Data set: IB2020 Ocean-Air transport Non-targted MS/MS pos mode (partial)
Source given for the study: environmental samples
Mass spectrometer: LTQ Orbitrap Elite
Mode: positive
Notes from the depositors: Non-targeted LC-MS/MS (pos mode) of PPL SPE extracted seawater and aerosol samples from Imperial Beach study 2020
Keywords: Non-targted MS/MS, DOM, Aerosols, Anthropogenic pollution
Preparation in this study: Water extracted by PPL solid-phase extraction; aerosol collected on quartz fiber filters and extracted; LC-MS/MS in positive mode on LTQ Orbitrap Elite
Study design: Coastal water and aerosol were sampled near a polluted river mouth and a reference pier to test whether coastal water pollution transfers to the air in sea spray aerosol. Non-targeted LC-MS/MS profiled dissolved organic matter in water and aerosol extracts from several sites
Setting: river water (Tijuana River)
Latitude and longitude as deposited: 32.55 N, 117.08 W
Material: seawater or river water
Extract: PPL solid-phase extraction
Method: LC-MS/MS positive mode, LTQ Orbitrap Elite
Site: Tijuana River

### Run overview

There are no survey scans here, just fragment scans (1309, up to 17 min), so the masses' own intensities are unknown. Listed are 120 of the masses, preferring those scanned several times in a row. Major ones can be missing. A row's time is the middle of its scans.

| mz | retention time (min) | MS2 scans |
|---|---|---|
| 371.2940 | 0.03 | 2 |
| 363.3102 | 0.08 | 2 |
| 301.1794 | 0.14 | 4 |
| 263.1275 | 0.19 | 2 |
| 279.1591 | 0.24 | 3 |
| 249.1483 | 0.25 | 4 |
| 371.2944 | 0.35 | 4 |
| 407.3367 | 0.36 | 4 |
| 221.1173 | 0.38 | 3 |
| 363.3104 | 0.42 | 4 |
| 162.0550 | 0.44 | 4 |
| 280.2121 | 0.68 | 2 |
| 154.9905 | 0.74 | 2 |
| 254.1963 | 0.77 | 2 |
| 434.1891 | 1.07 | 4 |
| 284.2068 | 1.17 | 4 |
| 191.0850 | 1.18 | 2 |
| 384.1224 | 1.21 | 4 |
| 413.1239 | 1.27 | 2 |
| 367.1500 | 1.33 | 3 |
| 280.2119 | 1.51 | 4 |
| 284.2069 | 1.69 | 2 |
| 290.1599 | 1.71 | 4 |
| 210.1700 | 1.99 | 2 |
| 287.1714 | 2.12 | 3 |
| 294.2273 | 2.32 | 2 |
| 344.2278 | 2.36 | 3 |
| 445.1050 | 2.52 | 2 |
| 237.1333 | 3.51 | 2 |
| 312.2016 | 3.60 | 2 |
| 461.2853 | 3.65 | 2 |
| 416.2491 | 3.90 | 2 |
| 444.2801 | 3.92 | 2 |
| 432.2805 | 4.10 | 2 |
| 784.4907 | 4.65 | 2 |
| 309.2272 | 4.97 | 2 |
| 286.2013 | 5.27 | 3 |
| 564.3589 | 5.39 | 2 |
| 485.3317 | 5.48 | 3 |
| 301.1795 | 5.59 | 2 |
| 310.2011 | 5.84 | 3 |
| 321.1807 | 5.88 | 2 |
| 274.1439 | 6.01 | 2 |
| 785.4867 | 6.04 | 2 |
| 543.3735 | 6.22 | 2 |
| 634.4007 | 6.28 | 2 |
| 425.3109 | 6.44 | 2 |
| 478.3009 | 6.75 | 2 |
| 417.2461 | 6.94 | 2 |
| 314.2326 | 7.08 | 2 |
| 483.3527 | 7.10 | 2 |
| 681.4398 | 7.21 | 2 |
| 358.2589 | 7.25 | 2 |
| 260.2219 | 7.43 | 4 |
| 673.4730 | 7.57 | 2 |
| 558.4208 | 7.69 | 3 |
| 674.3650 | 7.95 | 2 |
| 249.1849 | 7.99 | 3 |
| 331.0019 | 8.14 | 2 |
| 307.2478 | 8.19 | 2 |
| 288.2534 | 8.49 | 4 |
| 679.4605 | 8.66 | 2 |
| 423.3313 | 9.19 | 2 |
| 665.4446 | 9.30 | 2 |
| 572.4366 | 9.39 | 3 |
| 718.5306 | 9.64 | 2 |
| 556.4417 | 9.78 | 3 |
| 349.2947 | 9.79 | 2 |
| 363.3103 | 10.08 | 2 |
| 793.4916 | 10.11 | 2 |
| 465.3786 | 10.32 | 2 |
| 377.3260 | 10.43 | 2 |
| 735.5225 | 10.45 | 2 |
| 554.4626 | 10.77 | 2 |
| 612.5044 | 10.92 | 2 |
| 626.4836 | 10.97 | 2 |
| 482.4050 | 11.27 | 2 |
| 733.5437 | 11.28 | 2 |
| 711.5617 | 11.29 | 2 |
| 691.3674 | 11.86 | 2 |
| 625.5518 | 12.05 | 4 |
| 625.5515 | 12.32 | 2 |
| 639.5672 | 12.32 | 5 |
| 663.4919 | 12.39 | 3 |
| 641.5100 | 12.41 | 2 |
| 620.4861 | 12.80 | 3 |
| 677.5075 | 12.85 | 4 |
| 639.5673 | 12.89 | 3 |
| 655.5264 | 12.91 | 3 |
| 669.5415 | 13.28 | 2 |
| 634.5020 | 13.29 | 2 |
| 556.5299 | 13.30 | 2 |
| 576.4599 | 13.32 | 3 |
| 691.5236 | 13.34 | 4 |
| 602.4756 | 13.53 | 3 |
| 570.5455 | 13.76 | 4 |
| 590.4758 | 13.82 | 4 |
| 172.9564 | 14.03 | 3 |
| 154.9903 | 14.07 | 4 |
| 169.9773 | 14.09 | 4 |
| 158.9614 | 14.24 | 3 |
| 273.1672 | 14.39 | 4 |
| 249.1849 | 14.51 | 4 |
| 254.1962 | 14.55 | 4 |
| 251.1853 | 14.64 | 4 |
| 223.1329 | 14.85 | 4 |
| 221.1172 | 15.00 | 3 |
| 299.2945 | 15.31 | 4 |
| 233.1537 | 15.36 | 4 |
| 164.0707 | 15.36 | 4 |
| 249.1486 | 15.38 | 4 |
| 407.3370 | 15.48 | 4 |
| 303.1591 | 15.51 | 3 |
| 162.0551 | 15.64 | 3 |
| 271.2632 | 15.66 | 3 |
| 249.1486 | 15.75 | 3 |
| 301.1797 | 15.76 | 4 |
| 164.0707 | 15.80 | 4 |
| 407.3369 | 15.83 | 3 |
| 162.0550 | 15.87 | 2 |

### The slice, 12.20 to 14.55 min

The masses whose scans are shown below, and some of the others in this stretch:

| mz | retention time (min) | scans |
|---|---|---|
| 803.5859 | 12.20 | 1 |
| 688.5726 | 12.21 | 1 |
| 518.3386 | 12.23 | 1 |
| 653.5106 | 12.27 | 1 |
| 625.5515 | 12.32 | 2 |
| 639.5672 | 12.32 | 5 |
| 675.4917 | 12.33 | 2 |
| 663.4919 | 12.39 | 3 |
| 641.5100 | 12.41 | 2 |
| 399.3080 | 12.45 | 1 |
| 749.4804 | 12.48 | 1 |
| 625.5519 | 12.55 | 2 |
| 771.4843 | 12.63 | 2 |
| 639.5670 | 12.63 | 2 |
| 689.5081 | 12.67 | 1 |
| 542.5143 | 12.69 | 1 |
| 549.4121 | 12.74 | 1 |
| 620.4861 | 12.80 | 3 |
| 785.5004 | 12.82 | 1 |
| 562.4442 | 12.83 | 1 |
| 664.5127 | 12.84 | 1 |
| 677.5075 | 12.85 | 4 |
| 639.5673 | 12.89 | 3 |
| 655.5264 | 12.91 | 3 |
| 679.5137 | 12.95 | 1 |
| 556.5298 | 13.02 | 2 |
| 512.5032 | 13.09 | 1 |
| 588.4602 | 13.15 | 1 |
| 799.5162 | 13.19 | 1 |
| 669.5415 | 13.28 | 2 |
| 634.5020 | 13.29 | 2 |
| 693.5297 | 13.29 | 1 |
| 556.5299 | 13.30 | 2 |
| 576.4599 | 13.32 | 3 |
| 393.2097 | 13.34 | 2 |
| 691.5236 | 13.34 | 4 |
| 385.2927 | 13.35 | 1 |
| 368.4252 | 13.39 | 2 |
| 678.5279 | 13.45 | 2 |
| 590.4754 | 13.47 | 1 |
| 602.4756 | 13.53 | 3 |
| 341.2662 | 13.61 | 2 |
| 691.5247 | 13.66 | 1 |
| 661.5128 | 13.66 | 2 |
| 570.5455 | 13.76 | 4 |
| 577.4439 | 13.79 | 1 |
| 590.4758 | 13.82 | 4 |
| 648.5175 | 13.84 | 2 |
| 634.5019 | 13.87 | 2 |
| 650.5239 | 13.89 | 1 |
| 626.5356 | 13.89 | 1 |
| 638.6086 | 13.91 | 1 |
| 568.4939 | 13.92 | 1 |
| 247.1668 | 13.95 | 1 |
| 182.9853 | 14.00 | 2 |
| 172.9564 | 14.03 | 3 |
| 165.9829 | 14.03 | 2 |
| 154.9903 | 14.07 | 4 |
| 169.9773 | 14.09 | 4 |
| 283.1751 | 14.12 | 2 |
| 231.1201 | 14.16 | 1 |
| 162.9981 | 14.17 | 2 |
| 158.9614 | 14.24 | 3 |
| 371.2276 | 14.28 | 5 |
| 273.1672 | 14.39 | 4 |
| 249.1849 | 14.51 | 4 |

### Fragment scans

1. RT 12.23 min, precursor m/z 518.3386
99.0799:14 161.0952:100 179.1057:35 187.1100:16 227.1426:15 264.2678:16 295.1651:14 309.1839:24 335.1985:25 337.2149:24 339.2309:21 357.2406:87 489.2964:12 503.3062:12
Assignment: Fragments with one fitting formula: 99.0799 C6H11O+. Formula: undetermined. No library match.

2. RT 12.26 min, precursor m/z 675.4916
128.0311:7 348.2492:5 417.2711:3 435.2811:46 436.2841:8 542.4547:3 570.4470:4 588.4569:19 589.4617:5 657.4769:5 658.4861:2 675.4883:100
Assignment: [M+Na]+ of C37H68N2O7; a weak lead is CC(C)CCCCCCCC=CCCC(=O)OC(CCCCCCCCCCCC(C)C)CC(=O)NCC(=O)NC(CO)C(=O)O or something close to it. Confidence 0.52. Likely class: Carboxylic acids and derivatives.
Ranked candidates for C37H68N2O7 [M+Na]+:
  CC(C)CCCCCCCC=CCCC(=O)OC(CCCCCCCCCCCC(C)C)CC(=O)NCC(=O)NC(CO)C(=O)O, p=41%
  CCCCCC=CCCCCCCCC(=O)OC(CCCCCCCC)CCCCCCCC(=O)NCC(=O)NC(CO)C(=O)O, p=10%
  CCCCCC=CCCCCCCCC(=O)OC(CCCCCCC)CCCCCCCCC(=O)NCC(=O)NC(CO)C(=O)O (in silico), p=4%
  none of these, p=45%
Assigned peaks:
  128.0311 = C3H7NNaO3+
  348.2492 = C19H35NNaO3+
  417.2711 = C22H38N2NaO4+
  435.2811 = C22H40N2NaO5+
  542.4547 = C35H60NO3+
  570.4470 = C34H61NNaO4+
  588.4569 = C34H63NNaO5+
  657.4769 = C37H66N2NaO6+
  675.4883 = C37H68N2NaO7+ precursor

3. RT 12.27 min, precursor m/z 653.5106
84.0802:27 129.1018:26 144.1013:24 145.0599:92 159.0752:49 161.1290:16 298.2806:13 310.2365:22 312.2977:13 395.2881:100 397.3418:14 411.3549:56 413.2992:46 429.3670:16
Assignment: Elutes with scan 2, and the two masses fit one molecule, C37H68N2O7, as [M+Na]+ there and [M+H]+ here. [M+H]+ of C37H68N2O7; a weak lead is CC(C)CCCCCCCC=CCCC(=O)OC(CCCCCCCCCCCC(C)C)CC(=O)NCC(=O)NC(CO)C(=O)O or something close to it. Confidence 0.51. Likely class: Carboxylic acids and derivatives. Another ion of the same compound would help confirm this.
Assigned peaks:
  84.0802 = C5H10N+
  129.1018 = C6H13N2O+
  144.1013 = C7H14NO2+
  145.0599 = C5H9N2O3+
  159.0752 = C6H11N2O3+
  310.2365 = C18H32NO3+
  395.2881 = C22H39N2O4+
  397.3418 = C23H45N2O3+
  413.2992 = C22H41N2O5+
  429.3670 = C24H49N2O4+

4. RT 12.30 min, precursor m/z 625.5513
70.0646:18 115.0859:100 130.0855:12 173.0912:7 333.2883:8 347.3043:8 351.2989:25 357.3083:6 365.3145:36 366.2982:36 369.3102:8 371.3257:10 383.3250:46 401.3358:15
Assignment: Likely formula C37H72N2O5 ([M+H]+, ion C37H73N2O5+). Confidence 0.98. Likely class: Carboxylic acids and derivatives.
Ranked candidates for C37H72N2O5 [M+H]+:
  Ornithine-containing lipid, CC(C)CCCCCCCCCCCC(=O)OC(CCCCCCCCCCCC(C)C)CC(=O)NC(CCCN)C(=O)O, p=14%
  CCCCCCCCCCCCCCCC(=O)OC(CCCCCCCC)CCCCCCC(=O)NC(CCCN)C(=O)O, p=4%
  none of these, p=82%
Assigned peaks:
  70.0646 = C4H8N+
  115.0859 = C5H11N2O+
  130.0855 = C6H12NO2+
  173.0912 = C7H13N2O3+
  333.2883 = C21H37N2O+
  351.2989 = C21H39N2O2+
  365.3145 = C22H41N2O2+
  366.2982 = C22H40NO3+
  369.3102 = C21H41N2O3+
  371.3257 = C21H43N2O3+
  383.3250 = C22H43N2O3+
  401.3358 = C22H45N2O4+

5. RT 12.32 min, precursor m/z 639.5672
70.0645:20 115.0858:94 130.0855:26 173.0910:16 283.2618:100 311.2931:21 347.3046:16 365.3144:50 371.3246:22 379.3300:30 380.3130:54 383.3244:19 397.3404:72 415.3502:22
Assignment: Ion formula C38H75N2O5+; adduct and structure open. Confidence 1.00. Likely class: Carboxylic acids and derivatives.
Assigned peaks:
  70.0645 = C4H8N+
  115.0858 = C5H11N2O+
  130.0855 = C6H12NO2+
  173.0910 = C7H13N2O3+
  283.2618 = C18H35O2+
  311.2931 = C20H39O2+
  347.3046 = C22H39N2O+
  365.3144 = C22H41N2O2+
  371.3246 = C21H43N2O3+
  379.3300 = C23H43N2O2+
  383.3244 = C22H43N2O3+
  397.3404 = C23H45N2O3+
  415.3502 = C23H47N2O4+

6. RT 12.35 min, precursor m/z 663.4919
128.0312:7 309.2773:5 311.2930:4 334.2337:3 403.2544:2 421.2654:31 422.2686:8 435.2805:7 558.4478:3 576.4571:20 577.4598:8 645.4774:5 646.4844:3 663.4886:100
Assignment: [M+Na]+ of C36H68N2O7; a weak lead is Topostin D (D640), CCCCCCCCCCCCCC(CC(=O)NCC(=O)NC(CO)C(=O)O)OC(=O)CCCCCCCCCCCC(C)C or something close to it. Confidence 0.52. Likely class: Carboxylic acids and derivatives.
Assigned peaks:
  128.0312 = C3H7NNaO3+
  309.2773 = C20H37O2+
  311.2930 = C20H39O2+
  334.2337 = C18H33NNaO3+
  403.2544 = C21H36N2NaO4+
  421.2654 = C21H38N2NaO5+
  435.2805 = C22H40N2NaO5+
  576.4571 = C33H63NNaO5+
  645.4774 = C36H66N2NaO6+
  663.4886 = C36H68N2NaO7+ precursor

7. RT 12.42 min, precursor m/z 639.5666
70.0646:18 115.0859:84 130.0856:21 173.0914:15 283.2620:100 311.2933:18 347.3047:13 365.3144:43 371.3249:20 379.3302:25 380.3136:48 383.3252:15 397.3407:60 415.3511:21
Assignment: [M+H]+ of C38H74N2O5; a weak lead is 5-amino-2-(7-icosanoyloxytridecanoylamino)pentanoic acid, CCCCCCCCCCCCCCCCCCCC(=O)OC(CCCCCC)CCCCCC(=O)NC(CCCN)C(=O)O or something close to it. Confidence 0.52. Likely class: Carboxylic acids and derivatives.
Assigned peaks:
  70.0646 = C4H8N+
  115.0859 = C5H11N2O+
  130.0856 = C6H12NO2+
  173.0914 = C7H13N2O3+
  283.2620 = C18H35O2+
  311.2933 = C20H39O2+
  347.3047 = C22H39N2O+
  365.3144 = C22H41N2O2+
  371.3249 = C21H43N2O3+
  379.3302 = C23H43N2O2+
  380.3136 = C23H42NO3+
  383.3252 = C22H43N2O3+
  397.3407 = C23H45N2O3+
  415.3511 = C23H47N2O4+

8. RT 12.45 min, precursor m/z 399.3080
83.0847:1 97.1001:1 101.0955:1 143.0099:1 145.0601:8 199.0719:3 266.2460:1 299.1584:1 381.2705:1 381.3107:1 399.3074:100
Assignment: Fragments with one fitting formula: 145.0601 C5H9N2O3+, 101.0955 C6H13O+, 83.0847 C6H11+. Formula: undetermined. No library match.

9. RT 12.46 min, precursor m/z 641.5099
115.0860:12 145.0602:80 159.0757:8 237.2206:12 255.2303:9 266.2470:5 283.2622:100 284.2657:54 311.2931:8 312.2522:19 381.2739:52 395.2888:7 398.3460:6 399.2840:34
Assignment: Comes out with scan 6, and the two masses fit one molecule, C36H68N2O7, as [M+Na]+ there and [M+H]+ here. [M+H]+ of C36H68N2O7; a weak lead is Topostin D (D640), CCCCCCCCCCCCCC(CC(=O)NCC(=O)NC(CO)C(=O)O)OC(=O)CCCCCCCCCCCC(C)C or something close to it. Confidence 0.52. Likely class: Carboxylic acids and derivatives.
Assigned peaks:
  115.0860 = C5H11N2O+
  145.0602 = C5H9N2O3+
  159.0757 = C6H11N2O3+
  237.2206 = C16H29O+
  255.2303 = C16H31O2+
  266.2470 = C17H32NO+
  283.2622 = C18H35O2+
  311.2931 = C20H39O2+
  312.2522 = C18H34NO3+
  381.2739 = C21H37N2O4+
  395.2888 = C22H39N2O4+
  399.2840 = C21H39N2O5+

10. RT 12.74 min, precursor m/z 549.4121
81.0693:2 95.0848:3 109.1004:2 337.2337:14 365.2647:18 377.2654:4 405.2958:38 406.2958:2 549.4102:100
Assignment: Likely formula C31H58O6 ([M+Na]+, ion C31H58NaO6+). Confidence 0.80. Likely class: Glycerolipids.
Assigned peaks:
  81.0693 = C6H9+
  95.0848 = C7H11+
  109.1004 = C8H13+
  337.2337 = C18H34NaO4+
  365.2647 = C20H38NaO4+
  377.2654 = C21H38NaO4+
  405.2958 = C23H42NaO4+
  549.4102 = C31H58NaO6+ precursor

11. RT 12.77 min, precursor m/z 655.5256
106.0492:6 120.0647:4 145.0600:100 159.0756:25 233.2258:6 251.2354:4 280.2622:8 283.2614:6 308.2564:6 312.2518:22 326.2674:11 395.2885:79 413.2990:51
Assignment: Likely formula C37H70N2O7 ([M+H]+, ion C37H71N2O7+). Confidence 0.99. Likely class: Carboxylic acids and derivatives.
Assigned peaks:
  106.0492 = C3H8NO3+
  120.0647 = C4H10NO3+
  145.0600 = C5H9N2O3+
  159.0756 = C6H11N2O3+
  233.2258 = C17H29+
  251.2354 = C17H31O+
  280.2622 = C18H34NO+
  283.2614 = C18H35O2+
  308.2564 = C19H34NO2+
  312.2518 = C18H34NO3+
  326.2674 = C19H36NO3+
  395.2885 = C22H39N2O4+
  413.2990 = C22H41N2O5+

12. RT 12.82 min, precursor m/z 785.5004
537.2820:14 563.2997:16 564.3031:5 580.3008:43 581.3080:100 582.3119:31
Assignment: Likely formula C50H64N4O4 ([M+H]+, ion C50H65N4O4+). Confidence 0.74. Likely class: Tetrapyrroles and derivatives.
Ranked candidates for C50H64N4O4 [M+H]+:
  CCCC1=C(C)c2cc3nc(cc4[nH]c(c5c6[nH]c(cc1n2)c(CC)c6C(O)=C5)C(CCC(=O)OCC=C(C)CCC=C(C)CCC=C(C)C)C4C)C(C)=C3C(C)O, p=26%
  CCC1=C(C)c2cc3[nH]c(c(C)c4nc(c5c6[nH]c(cc1n2)c(CC)c6C(=O)C5)C(CCC(=O)OCC=C(C)CCC=C(C)CCC=C(C)C)C4C)c(C)c3C(C)O, p=24%
  CC(C)=CCCC(C)=CCCC(C)=CCOC(=O)CCC1c2nc(cc3[nH]c(cc4nc(cc5[nH]c6c2CC(=O)c6c5C)C(CC(C)C)=C4C)c(C(C)O)c3C)C1C, p=7%
  none of these, p=43%
Assigned peaks:
  537.2820 = C33H37N4O3+
  563.2997 = C35H39N4O3+
  580.3008 = C35H40N4O4+•
  581.3080 = C35H41N4O4+

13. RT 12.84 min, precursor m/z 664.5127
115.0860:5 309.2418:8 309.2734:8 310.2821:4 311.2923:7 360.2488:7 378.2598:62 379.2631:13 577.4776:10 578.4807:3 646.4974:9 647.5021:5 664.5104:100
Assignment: Likely formula C37H71NO7 ([M+Na]+, ion C37H71NNaO7+). Confidence 0.80.
Assigned peaks:
  309.2418 = C19H33O3+
  311.2923 = C20H39O2+
  360.2488 = C20H35NNaO3+
  378.2598 = C20H37NNaO4+
  577.4776 = C34H66NaO5+
  646.4974 = C37H69NNaO6+
  664.5104 = C37H71NNaO7+ precursor

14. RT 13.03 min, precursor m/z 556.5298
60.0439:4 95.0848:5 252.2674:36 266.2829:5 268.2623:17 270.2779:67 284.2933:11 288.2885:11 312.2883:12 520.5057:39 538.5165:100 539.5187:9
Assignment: Likely formula C34H69NO4 ([M+H]+, ion C34H70NO4+). Confidence 0.98. Likely class: Sphingolipids.
Assigned peaks:
  60.0439 = C2H6NO+
  95.0848 = C7H11+
  252.2674 = C17H34N+
  266.2829 = C18H36N+
  268.2623 = C17H34NO+
  270.2779 = C17H36NO+
  284.2933 = C18H38NO+
  288.2885 = C17H38NO2+
  312.2883 = C19H38NO2+
  520.5057 = C34H66NO2+
  538.5165 = C34H68NO3+

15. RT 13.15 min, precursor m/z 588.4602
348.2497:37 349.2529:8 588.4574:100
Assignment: Likely formula C34H63NO5 ([M+Na]+, ion C34H63NNaO5+). Confidence 0.98.
Assigned peaks:
  348.2497 = C19H35NNaO3+
  588.4574 = C34H63NNaO5+ precursor

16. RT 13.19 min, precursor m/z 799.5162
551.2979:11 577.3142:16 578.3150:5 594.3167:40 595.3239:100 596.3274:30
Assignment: Best ion formula, uncertain: C51H67N4O4+. Confidence 0.66. Likely class: Tetrapyrroles and derivatives.
Ranked candidates for C51H66N4O4 [M+H]+:
  CCCC1=C(C)C2=NC1=CC1=C(CC)C3=C(O)CC(=C4NC(=C(C)C5=NC(=C2)C(C(C)O)=C5C)C(C)C4CCC(=O)OCC=C(C)CCC=C(C)CCC=C(C)C)C3=N1, p=33%
  CCC1=C2C=C3N=C(C=C4N=C(C=C5NC(=C6CC(O)=C1C6=N2)C(CCC(=O)OCC=C(C)CCC=C(C)CCC=C(C)C)C5C)C(C)=C4C(C)O)C(C)=C3CC(C)C, p=17%
  CC(C)=CCCC(C)=CCCC(C)=CCOC(=O)CCC1C2=C3CC(O)=C4C3=NC(=C4C)C=C3N=C(C=C4N=C(C(C)=C4C(C)O)C(C)=C(N2)C1C)C(C)=C3CC(C)C, p=10%
  none of these, p=40%
Assigned peaks:
  551.2979 = C34H39N4O3+
  577.3142 = C36H41N4O3+
  594.3167 = C36H42N4O4+•
  595.3239 = C36H43N4O4+

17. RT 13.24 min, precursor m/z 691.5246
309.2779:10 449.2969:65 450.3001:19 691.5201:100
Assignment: Likely formula C38H72N2O7 ([M+Na]+, ion C38H72N2NaO7+). Confidence 0.92.
Ranked candidates for C38H72N2O7 [M+Na]+:
  CC(C)CCCCCCCCCCCC(=O)OC(CCCCCCCCCCCC(C)C)CC(=O)NCCC(=O)NC(CO)C(=O)O, p=10%
  COC(=O)C(CO)NC(=O)CNC(=O)CC(CCCCCCCCCCCC(C)C)OC(=O)CCCCCCCCCCCC(C)C (in silico), p=10%
  CC(C)CCCCCCCCCCCC(=O)OC(CCCCCCCCCCCC(C)C)CC(=O)NCC(=O)NC(C(=O)O)C(C)O, p=4%
  CC(C)CCCCCCCCCCCCC(CC(=O)NCC(=O)NC(CO)C(=O)O)OC(=O)CCCCCCCCCCCC(C)C (in silico), p=3%
  none of these, p=73%
Assigned peaks:
  309.2779 = C20H37O2+
  449.2969 = C23H42N2NaO5+
  691.5201 = C38H72N2NaO7+ precursor

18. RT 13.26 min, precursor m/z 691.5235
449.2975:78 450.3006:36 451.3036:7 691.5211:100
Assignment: Likely formula C38H72N2O7 ([M+Na]+, ion C38H72N2NaO7+). Confidence 0.92.
Ranked candidates for C38H72N2O7 [M+Na]+:
  CC(C)CCCCCCCCCCCC(=O)OC(CCCCCCCCCCCC(C)C)CC(=O)NCCC(=O)NC(CO)C(=O)O, p=10%
  COC(=O)C(CO)NC(=O)CNC(=O)CC(CCCCCCCCCCCC(C)C)OC(=O)CCCCCCCCCCCC(C)C (in silico), p=10%
  CC(C)CCCCCCCCCCCC(=O)OC(CCCCCCCCCCCC(C)C)CC(=O)NCC(=O)NC(C(=O)O)C(C)O, p=4%
  CC(C)CCCCCCCCCCCCC(CC(=O)NCC(=O)NC(CO)C(=O)O)OC(=O)CCCCCCCCCCCC(C)C (in silico), p=3%
  none of these, p=73%
Assigned peaks:
  449.2975 = C23H42N2NaO5+
  691.5211 = C38H72N2NaO7+ precursor

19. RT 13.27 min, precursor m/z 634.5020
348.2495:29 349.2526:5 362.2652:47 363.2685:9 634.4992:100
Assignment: Likely formula C36H69NO6 ([M+Na]+, ion C36H69NNaO6+). Confidence 0.76. Likely class: Carboxylic acids and derivatives. This scan alone may not settle the call.
Ranked candidates for C36H69NO6 [M+Na]+:
  CC(C)CCCCCCCCCCCC(O)CC(=O)OC(CCCCCCCCCCCC(C)C)CC(=O)NCC(=O)O, p=36%
  none of these, p=64%
Assigned peaks:
  348.2495 = C19H35NNaO3+
  362.2652 = C20H37NNaO3+
  634.4992 = C36H69NNaO6+ precursor

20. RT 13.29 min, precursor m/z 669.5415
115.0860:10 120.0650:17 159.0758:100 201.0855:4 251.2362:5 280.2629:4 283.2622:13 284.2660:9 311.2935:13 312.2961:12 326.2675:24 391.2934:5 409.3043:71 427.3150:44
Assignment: Comes out with scan 17, and the two masses fit one molecule, C38H72N2O7, as [M+Na]+ there and [M+H]+ here. So this ion is probably C38H73N2O7+.
Assigned peaks:
  115.0860 = C5H11N2O+
  120.0650 = C4H10NO3+
  159.0758 = C6H11N2O3+
  201.0855 = C8H13N2O4+
  251.2362 = C17H31O+
  280.2629 = C18H34NO+
  283.2622 = C18H35O2+
  311.2935 = C20H39O2+
  326.2675 = C19H36NO3+
  409.3043 = C23H41N2O4+
  427.3150 = C23H43N2O5+

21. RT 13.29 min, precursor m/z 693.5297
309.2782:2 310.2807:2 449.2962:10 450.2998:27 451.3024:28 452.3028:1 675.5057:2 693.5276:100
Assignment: Likely formula C38H72N2O7 ([M+Na]+, ion C38H72N2NaO7+). The selected precursor is its M+2 isotope peak. Confidence 0.77.

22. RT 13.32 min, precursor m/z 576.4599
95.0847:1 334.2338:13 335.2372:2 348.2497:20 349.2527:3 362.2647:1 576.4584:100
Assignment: Likely formula C33H63NO5 ([M+Na]+, ion C33H63NNaO5+). Confidence 0.96. Likely class: Carboxylic acids and derivatives.
Ranked candidates for C33H63NO5 [M+Na]+:
  CC(C)CCCCCCCCCCCC(CC(=O)NCC(=O)O)OC(=O)CCCCCCCCCCC(C)C, p=19%
  2-(9-tetradecanoyloxyheptadecanoylamino)acetic acid, CCCCCCCCCCCCCC(=O)OC(CCCCCCCC)CCCCCCCC(=O)NCC(=O)O, p=9%
  CCCCCCCCCCCCCC(=O)OC(CCCCCCCCCCCC(C)C)CC(=O)NCC(=O)O, p=4%
  none of these, p=68%
Assigned peaks:
  95.0847 = C7H11+
  334.2338 = C18H33NNaO3+
  348.2497 = C19H35NNaO3+
  362.2647 = C20H37NNaO3+
  576.4584 = C33H63NNaO5+ precursor

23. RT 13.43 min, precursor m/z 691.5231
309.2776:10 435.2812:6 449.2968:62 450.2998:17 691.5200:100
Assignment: Likely formula C38H72N2O7 ([M+Na]+, ion C38H72N2NaO7+). Confidence 0.91.
Ranked candidates for C38H72N2O7 [M+Na]+:
  CC(C)CCCCCCCCCCCC(=O)OC(CCCCCCCCCCCC(C)C)CC(=O)NCCC(=O)NC(CO)C(=O)O, p=10%
  COC(=O)C(CO)NC(=O)CNC(=O)CC(CCCCCCCCCCCC(C)C)OC(=O)CCCCCCCCCCCC(C)C (in silico), p=10%
  CC(C)CCCCCCCCCCCC(=O)OC(CCCCCCCCCCCC(C)C)CC(=O)NCC(=O)NC(C(=O)O)C(C)O, p=4%
  CC(C)CCCCCCCCCCCCC(CC(=O)NCC(=O)NC(CO)C(=O)O)OC(=O)CCCCCCCCCCCC(C)C (in silico), p=3%
  none of these, p=73%
Assigned peaks:
  309.2776 = C20H37O2+
  435.2812 = C22H40N2NaO5+
  449.2968 = C23H42N2NaO5+
  691.5200 = C38H72N2NaO7+ precursor

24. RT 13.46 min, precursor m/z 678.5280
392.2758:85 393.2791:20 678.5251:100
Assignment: Likely formula C38H73NO7 ([M+Na]+, ion C38H73NNaO7+). Confidence 0.77.
Assigned peaks:
  392.2758 = C21H39NNaO4+
  678.5251 = C38H73NNaO7+ precursor

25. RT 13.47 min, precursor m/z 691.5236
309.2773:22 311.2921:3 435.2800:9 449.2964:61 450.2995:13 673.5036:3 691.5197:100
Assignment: Likely formula C38H72N2O7 ([M+Na]+, ion C38H72N2NaO7+). Confidence 0.89.
Ranked candidates for C38H72N2O7 [M+Na]+:
  CC(C)CCCCCCCCCCCC(=O)OC(CCCCCCCCCCCC(C)C)CC(=O)NCCC(=O)NC(CO)C(=O)O, p=10%
  COC(=O)C(CO)NC(=O)CNC(=O)CC(CCCCCCCCCCCC(C)C)OC(=O)CCCCCCCCCCCC(C)C (in silico), p=10%
  CC(C)CCCCCCCCCCCC(=O)OC(CCCCCCCCCCCC(C)C)CC(=O)NCC(=O)NC(C(=O)O)C(C)O, p=4%
  CC(C)CCCCCCCCCCCCC(CC(=O)NCC(=O)NC(CO)C(=O)O)OC(=O)CCCCCCCCCCCC(C)C (in silico), p=3%
  none of these, p=73%
Assigned peaks:
  309.2773 = C20H37O2+
  311.2921 = C20H39O2+
  435.2800 = C22H40N2NaO5+
  449.2964 = C23H42N2NaO5+
  691.5197 = C38H72N2NaO7+ precursor

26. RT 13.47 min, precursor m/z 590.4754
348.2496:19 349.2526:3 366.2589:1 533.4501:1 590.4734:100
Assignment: Likely formula C34H65NO5 ([M+Na]+, ion C34H65NNaO5+). Confidence 0.99. Likely class: Carboxylic acids and derivatives.
Ranked candidates for C34H65NO5 [M+Na]+:
  CC(C)CCCCCCCCCCCC(=O)OC(CCCCCCCCCCCC(C)C)CC(=O)NCC(=O)O, p=49%
  NAGly 15:0/17:0, CCCCCCCCCCCCCCC(=O)OC(CCCCCCCC)CCCCCCCC(=O)NCC(=O)O, p=16%
  CCCCCCCCCCCCCCC(CC(=O)NCC(=O)O)OC(=O)CCCCCCCCCCCC(C)C, p=5%
  none of these, p=30%
Assigned peaks:
  348.2496 = C19H35NNaO3+
  366.2589 = C19H37NNaO4+
  533.4501 = C32H62NaO4+
  590.4734 = C34H65NNaO5+ precursor

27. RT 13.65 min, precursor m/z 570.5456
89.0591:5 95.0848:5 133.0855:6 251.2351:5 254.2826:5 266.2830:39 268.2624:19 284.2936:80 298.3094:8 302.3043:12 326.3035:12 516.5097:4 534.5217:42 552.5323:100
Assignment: Likely formula C35H71NO4 ([M+H]+, ion C35H72NO4+). Confidence 0.99. Likely class: Sphingolipids.
Assigned peaks:
  95.0848 = C7H11+
  251.2351 = C17H31O+
  254.2826 = C17H36N+
  266.2830 = C18H36N+
  268.2624 = C17H34NO+
  284.2936 = C18H38NO+
  298.3094 = C19H40NO+
  302.3043 = C18H40NO2+
  326.3035 = C20H40NO2+
  534.5217 = C35H68NO2+
  552.5323 = C35H70NO3+

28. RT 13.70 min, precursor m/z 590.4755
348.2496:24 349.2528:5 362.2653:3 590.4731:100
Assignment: Likely formula C34H65NO5 ([M+Na]+, ion C34H65NNaO5+). Confidence 0.99. Likely class: Carboxylic acids and derivatives.
Assigned peaks:
  348.2496 = C19H35NNaO3+
  362.2653 = C20H37NNaO3+
  590.4731 = C34H65NNaO5+ precursor

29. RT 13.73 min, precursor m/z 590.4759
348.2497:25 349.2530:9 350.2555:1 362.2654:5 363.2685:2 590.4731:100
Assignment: Likely formula C34H65NO5 ([M+Na]+, ion C34H65NNaO5+). Confidence 0.99. Likely class: Carboxylic acids and derivatives.
Assigned peaks:
  348.2497 = C19H35NNaO3+
  362.2654 = C20H37NNaO3+
  590.4731 = C34H65NNaO5+ precursor

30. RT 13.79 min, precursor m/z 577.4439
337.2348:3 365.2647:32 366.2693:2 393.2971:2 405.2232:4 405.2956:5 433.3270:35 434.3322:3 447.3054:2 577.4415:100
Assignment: Likely formula C33H62O6 ([M+Na]+, ion C33H62NaO6+). Confidence 0.75. Likely class: Glycerolipids.
Assigned peaks:
  337.2348 = C20H33O4+
  365.2647 = C20H38NaO4+
  393.2971 = C24H41O4+
  405.2956 = C23H42NaO4+
  433.3270 = C25H46NaO4+
  447.3054 = C25H44NaO5+
  577.4415 = C33H62NaO6+ precursor

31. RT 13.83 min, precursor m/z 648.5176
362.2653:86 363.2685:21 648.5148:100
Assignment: Best ion formula, uncertain: C37H71NNaO6+. Confidence 0.52.
Assigned peaks:
  362.2653 = C20H37NNaO3+
  648.5148 = C37H71NNaO6+ precursor

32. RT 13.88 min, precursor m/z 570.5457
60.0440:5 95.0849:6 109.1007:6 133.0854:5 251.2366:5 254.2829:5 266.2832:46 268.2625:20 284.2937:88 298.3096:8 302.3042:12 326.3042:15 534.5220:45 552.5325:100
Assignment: Likely formula C35H71NO4 ([M+H]+, ion C35H72NO4+). Confidence 0.99. Likely class: Sphingolipids.
Assigned peaks:
  60.0440 = C2H6NO+
  95.0849 = C7H11+
  109.1007 = C8H13+
  251.2366 = C17H31O+
  254.2829 = C17H36N+
  266.2832 = C18H36N+
  268.2625 = C17H34NO+
  284.2937 = C18H38NO+
  298.3096 = C19H40NO+
  302.3042 = C18H40NO2+
  326.3042 = C20H40NO2+
  534.5220 = C35H68NO2+
  552.5325 = C35H70NO3+

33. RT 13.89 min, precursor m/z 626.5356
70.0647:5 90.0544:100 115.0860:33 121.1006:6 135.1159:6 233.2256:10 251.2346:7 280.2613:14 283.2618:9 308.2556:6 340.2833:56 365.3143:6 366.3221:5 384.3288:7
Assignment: Likely formula C37H71NO6 ([M+H]+, ion C37H72NO6+). Confidence 0.85. Likely class: Carboxylic acids and derivatives.
Ranked candidates for C37H71NO6 [M+H]+:
  COC(=O)CNC(=O)CC(CCCCCCCCCCCC(C)C)OC(=O)CC(O)CCCCCCCCCCCC(C)C (in silico), p=22%
  none of these, p=78%
Assigned peaks:
  70.0647 = C4H8N+
  90.0544 = C3H8NO2+
  121.1006 = C9H13+
  135.1159 = C10H15+
  233.2256 = C17H29+
  280.2613 = C18H34NO+
  283.2618 = C18H35O2+
  340.2833 = C20H38NO3+

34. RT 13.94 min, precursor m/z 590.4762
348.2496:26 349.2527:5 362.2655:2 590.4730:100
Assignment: Likely formula C34H65NO5 ([M+Na]+, ion C34H65NNaO5+). Confidence 0.99. Likely class: Carboxylic acids and derivatives.
Assigned peaks:
  348.2496 = C19H35NNaO3+
  362.2655 = C20H37NNaO3+
  590.4730 = C34H65NNaO5+ precursor

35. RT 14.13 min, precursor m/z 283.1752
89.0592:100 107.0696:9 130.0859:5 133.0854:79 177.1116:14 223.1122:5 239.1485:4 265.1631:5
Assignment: [M+H]+ of C12H26O7. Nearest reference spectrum Hexaethylene glycol, OCCOCCOCCOCCOCCOCCO; the fit is partial, so an isomer is as likely. (Organic oxygen compounds > Organooxygen compounds).
Assigned peaks:
  89.0592 = C4H9O2+
  133.0854 = C6H13O3+
  177.1116 = C8H17O4+
  239.1485 = C10H23O6+

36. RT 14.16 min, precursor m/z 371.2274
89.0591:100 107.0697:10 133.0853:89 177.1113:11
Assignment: [M+H]+ of C16H34O9: Octaethylene glycol, OCCOCCOCCOCCOCCOCCOCCOCCO, or an isomer much like it. Confidence 0.93. Likely class: Organooxygen compounds.
Ranked candidates for C16H34O9 [M+H]+:
  Octaethylene glycol, OCCOCCOCCOCCOCCOCCOCCOCCO, p=46%
  none of these, p=54%
Assigned peaks:
  89.0591 = C4H9O2+
  107.0697 = C4H11O3+
  133.0853 = C6H13O3+
  177.1113 = C8H17O4+

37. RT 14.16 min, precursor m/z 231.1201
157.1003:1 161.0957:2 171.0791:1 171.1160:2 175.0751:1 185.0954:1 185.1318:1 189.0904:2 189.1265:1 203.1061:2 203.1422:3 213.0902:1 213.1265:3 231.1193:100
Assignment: Ion formula C9H20NaO5+; adduct and structure open. Another ion of the same compound would help confirm this.

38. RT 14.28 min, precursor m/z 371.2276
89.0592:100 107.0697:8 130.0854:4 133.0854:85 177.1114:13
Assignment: [M+H]+ of C16H34O9: Octaethylene glycol, OCCOCCOCCOCCOCCOCCOCCOCCO, or an isomer much like it. Confidence 0.92.
Ranked candidates for C16H34O9 [M+H]+:
  Octaethylene glycol, OCCOCCOCCOCCOCCOCCOCCOCCO, p=46%
  none of these, p=54%
Assigned peaks:
  89.0592 = C4H9O2+
  107.0697 = C4H11O3+
  133.0854 = C6H13O3+
  177.1114 = C8H17O4+

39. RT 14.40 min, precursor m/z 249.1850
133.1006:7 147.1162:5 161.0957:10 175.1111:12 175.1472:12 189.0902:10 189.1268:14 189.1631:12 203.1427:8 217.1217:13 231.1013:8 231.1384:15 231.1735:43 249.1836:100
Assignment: Ion formula C16H25O2+; adduct and structure open. Confidence 0.99.
Assigned peaks:
  133.1006 = C10H13+
  147.1162 = C11H15+
  161.0957 = C11H13O+
  175.1111 = C12H15O+
  175.1472 = C13H19+
  189.1268 = C13H17O+
  189.1631 = C14H21+
  203.1427 = C14H19O+
  231.1735 = C16H23O+
  249.1836 = C16H25O2+ precursor

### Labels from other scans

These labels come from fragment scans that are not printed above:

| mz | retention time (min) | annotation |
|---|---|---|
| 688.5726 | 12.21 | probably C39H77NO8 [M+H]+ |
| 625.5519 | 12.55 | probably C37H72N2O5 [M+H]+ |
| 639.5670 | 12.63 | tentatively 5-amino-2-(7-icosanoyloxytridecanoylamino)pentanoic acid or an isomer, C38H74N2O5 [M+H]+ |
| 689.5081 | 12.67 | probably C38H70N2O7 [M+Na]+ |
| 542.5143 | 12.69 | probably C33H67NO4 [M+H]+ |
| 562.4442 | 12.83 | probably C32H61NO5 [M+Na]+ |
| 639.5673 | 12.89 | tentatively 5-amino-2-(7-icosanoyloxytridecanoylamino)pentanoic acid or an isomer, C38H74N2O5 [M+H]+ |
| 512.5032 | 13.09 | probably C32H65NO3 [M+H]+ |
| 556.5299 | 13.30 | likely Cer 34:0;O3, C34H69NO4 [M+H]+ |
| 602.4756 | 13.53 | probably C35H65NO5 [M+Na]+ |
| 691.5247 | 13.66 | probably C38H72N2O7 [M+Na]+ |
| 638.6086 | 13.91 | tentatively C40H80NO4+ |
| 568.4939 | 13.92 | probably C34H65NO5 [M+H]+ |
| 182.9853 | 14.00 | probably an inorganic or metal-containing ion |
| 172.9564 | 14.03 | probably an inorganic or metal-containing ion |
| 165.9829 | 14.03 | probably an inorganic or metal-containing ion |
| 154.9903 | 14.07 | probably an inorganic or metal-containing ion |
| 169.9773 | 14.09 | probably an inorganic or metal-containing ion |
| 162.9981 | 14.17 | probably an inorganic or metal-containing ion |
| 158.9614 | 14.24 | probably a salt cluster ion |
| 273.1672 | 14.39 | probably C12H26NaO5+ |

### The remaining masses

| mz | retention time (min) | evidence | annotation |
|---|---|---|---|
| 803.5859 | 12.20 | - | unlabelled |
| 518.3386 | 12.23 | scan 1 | unlabelled |
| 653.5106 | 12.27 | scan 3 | tentatively CC(C)CCCCCCCC=CCCC(=O)OC(CCCCCCCCCCCC(C)C)CC(=O)NCC(=O)NC(CO)C(=O)O or an isomer, C37H68N2O7 [M+H]+ |
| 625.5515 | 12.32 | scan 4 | probably C37H72N2O5 [M+H]+ |
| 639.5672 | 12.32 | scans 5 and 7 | tentatively 5-amino-2-(7-icosanoyloxytridecanoylamino)pentanoic acid or an isomer, C38H74N2O5 [M+H]+ |
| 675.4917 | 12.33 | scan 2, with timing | probably [M+Na]+ of the molecule that gives 653.5106 (C37H68N2O7) |
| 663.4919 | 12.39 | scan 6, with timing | probably [M+Na]+ of the molecule that gives 641.5100 (tentatively Topostin D (D640) or an isomer) |
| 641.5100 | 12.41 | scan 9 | tentatively Topostin D (D640) or an isomer, C36H68N2O7 [M+H]+ |
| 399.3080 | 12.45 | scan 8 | unlabelled |
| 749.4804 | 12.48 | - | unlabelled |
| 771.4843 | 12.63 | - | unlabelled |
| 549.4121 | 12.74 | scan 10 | probably C31H58O6 [M+Na]+ |
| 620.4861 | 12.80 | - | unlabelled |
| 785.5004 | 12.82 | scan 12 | probably C50H64N4O4 [M+H]+ |
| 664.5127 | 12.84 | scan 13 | probably C37H71NO7 [M+Na]+ |
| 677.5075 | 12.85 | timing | probably [M+Na]+ of the molecule that gives 655.5264 (C37H70N2O7) |
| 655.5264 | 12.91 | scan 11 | probably C37H70N2O7 [M+H]+ |
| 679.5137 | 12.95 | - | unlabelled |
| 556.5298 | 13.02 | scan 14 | probably C34H69NO4 [M+H]+ |
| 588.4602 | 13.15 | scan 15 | probably C34H63NO5 [M+Na]+ |
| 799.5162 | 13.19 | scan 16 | tentatively C51H67N4O4+ |
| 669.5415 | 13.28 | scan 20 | probably C38H72N2O7 [M+H]+ |
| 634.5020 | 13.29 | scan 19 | probably C36H69NO6 [M+Na]+ |
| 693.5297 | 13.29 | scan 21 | perhaps an isotope peak of C38H72N2NaO7+ |
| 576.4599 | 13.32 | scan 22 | probably C33H63NO5 [M+Na]+ |
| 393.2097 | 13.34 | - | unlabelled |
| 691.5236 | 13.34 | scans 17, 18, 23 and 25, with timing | probably [M+Na]+ of the molecule that gives 669.5415 (C38H72N2O7) |
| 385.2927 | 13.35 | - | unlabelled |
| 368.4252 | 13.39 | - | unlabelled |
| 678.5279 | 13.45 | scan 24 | probably C38H73NO7 [M+Na]+ |
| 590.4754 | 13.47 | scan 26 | probably C34H65NO5 [M+Na]+ |
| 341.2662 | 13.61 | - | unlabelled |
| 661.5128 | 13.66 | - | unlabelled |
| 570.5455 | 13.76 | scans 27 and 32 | probably C35H71NO4 [M+H]+ |
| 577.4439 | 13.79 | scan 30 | probably C33H62O6 [M+Na]+ |
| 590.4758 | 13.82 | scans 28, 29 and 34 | probably C34H65NO5 [M+Na]+ |
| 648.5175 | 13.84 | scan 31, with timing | probably [M+Na]+ of the molecule that gives 626.5356 (C37H71NO6) |
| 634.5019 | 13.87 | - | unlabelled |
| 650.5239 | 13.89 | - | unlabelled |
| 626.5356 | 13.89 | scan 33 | probably C37H71NO6 [M+H]+ |
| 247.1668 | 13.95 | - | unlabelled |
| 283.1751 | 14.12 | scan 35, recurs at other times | tentatively Hexaethylene glycol or an isomer, C12H26O7 [M+H]+, usually a lab contaminant (perhaps background, or a peak's tail) |
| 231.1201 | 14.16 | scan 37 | probably C9H20NaO5+ |
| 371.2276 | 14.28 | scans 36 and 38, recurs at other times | Octaethylene glycol or an isomer, C16H34O9 [M+H]+, usually a lab contaminant (perhaps background, or a peak's tail) |
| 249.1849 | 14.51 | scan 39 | C16H25O2+ |

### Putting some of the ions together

- At 12.27 min, 2 masses probably come from one molecule, tentatively CC(C)CCCCCCCC=CCCC(=O)OC(CCCCCCCCCCCC(C)C)CC(=O)NCC(=O)NC(CO)C(=O)O or an isomer (C37H68N2O7): 653.5106 [M+H]+ and 675.4917 [M+Na]+.
- At 12.41 min, 2 masses probably come from one molecule, tentatively Topostin D (D640) or an isomer (C36H68N2O7): 641.5100 [M+H]+ and 663.4919 [M+Na]+.
- At 12.91 min, 2 masses probably come from one molecule, C37H70N2O7: 655.5264 [M+H]+ and 677.5075 [M+Na]+.
- At 13.28 min, 2 masses probably come from one molecule, C38H72N2O7: 669.5415 [M+H]+ and 691.5236 [M+Na]+.
- At 13.89 min, 2 masses probably come from one molecule, C37H71NO6: 626.5356 [M+H]+ and 648.5175 [M+Na]+.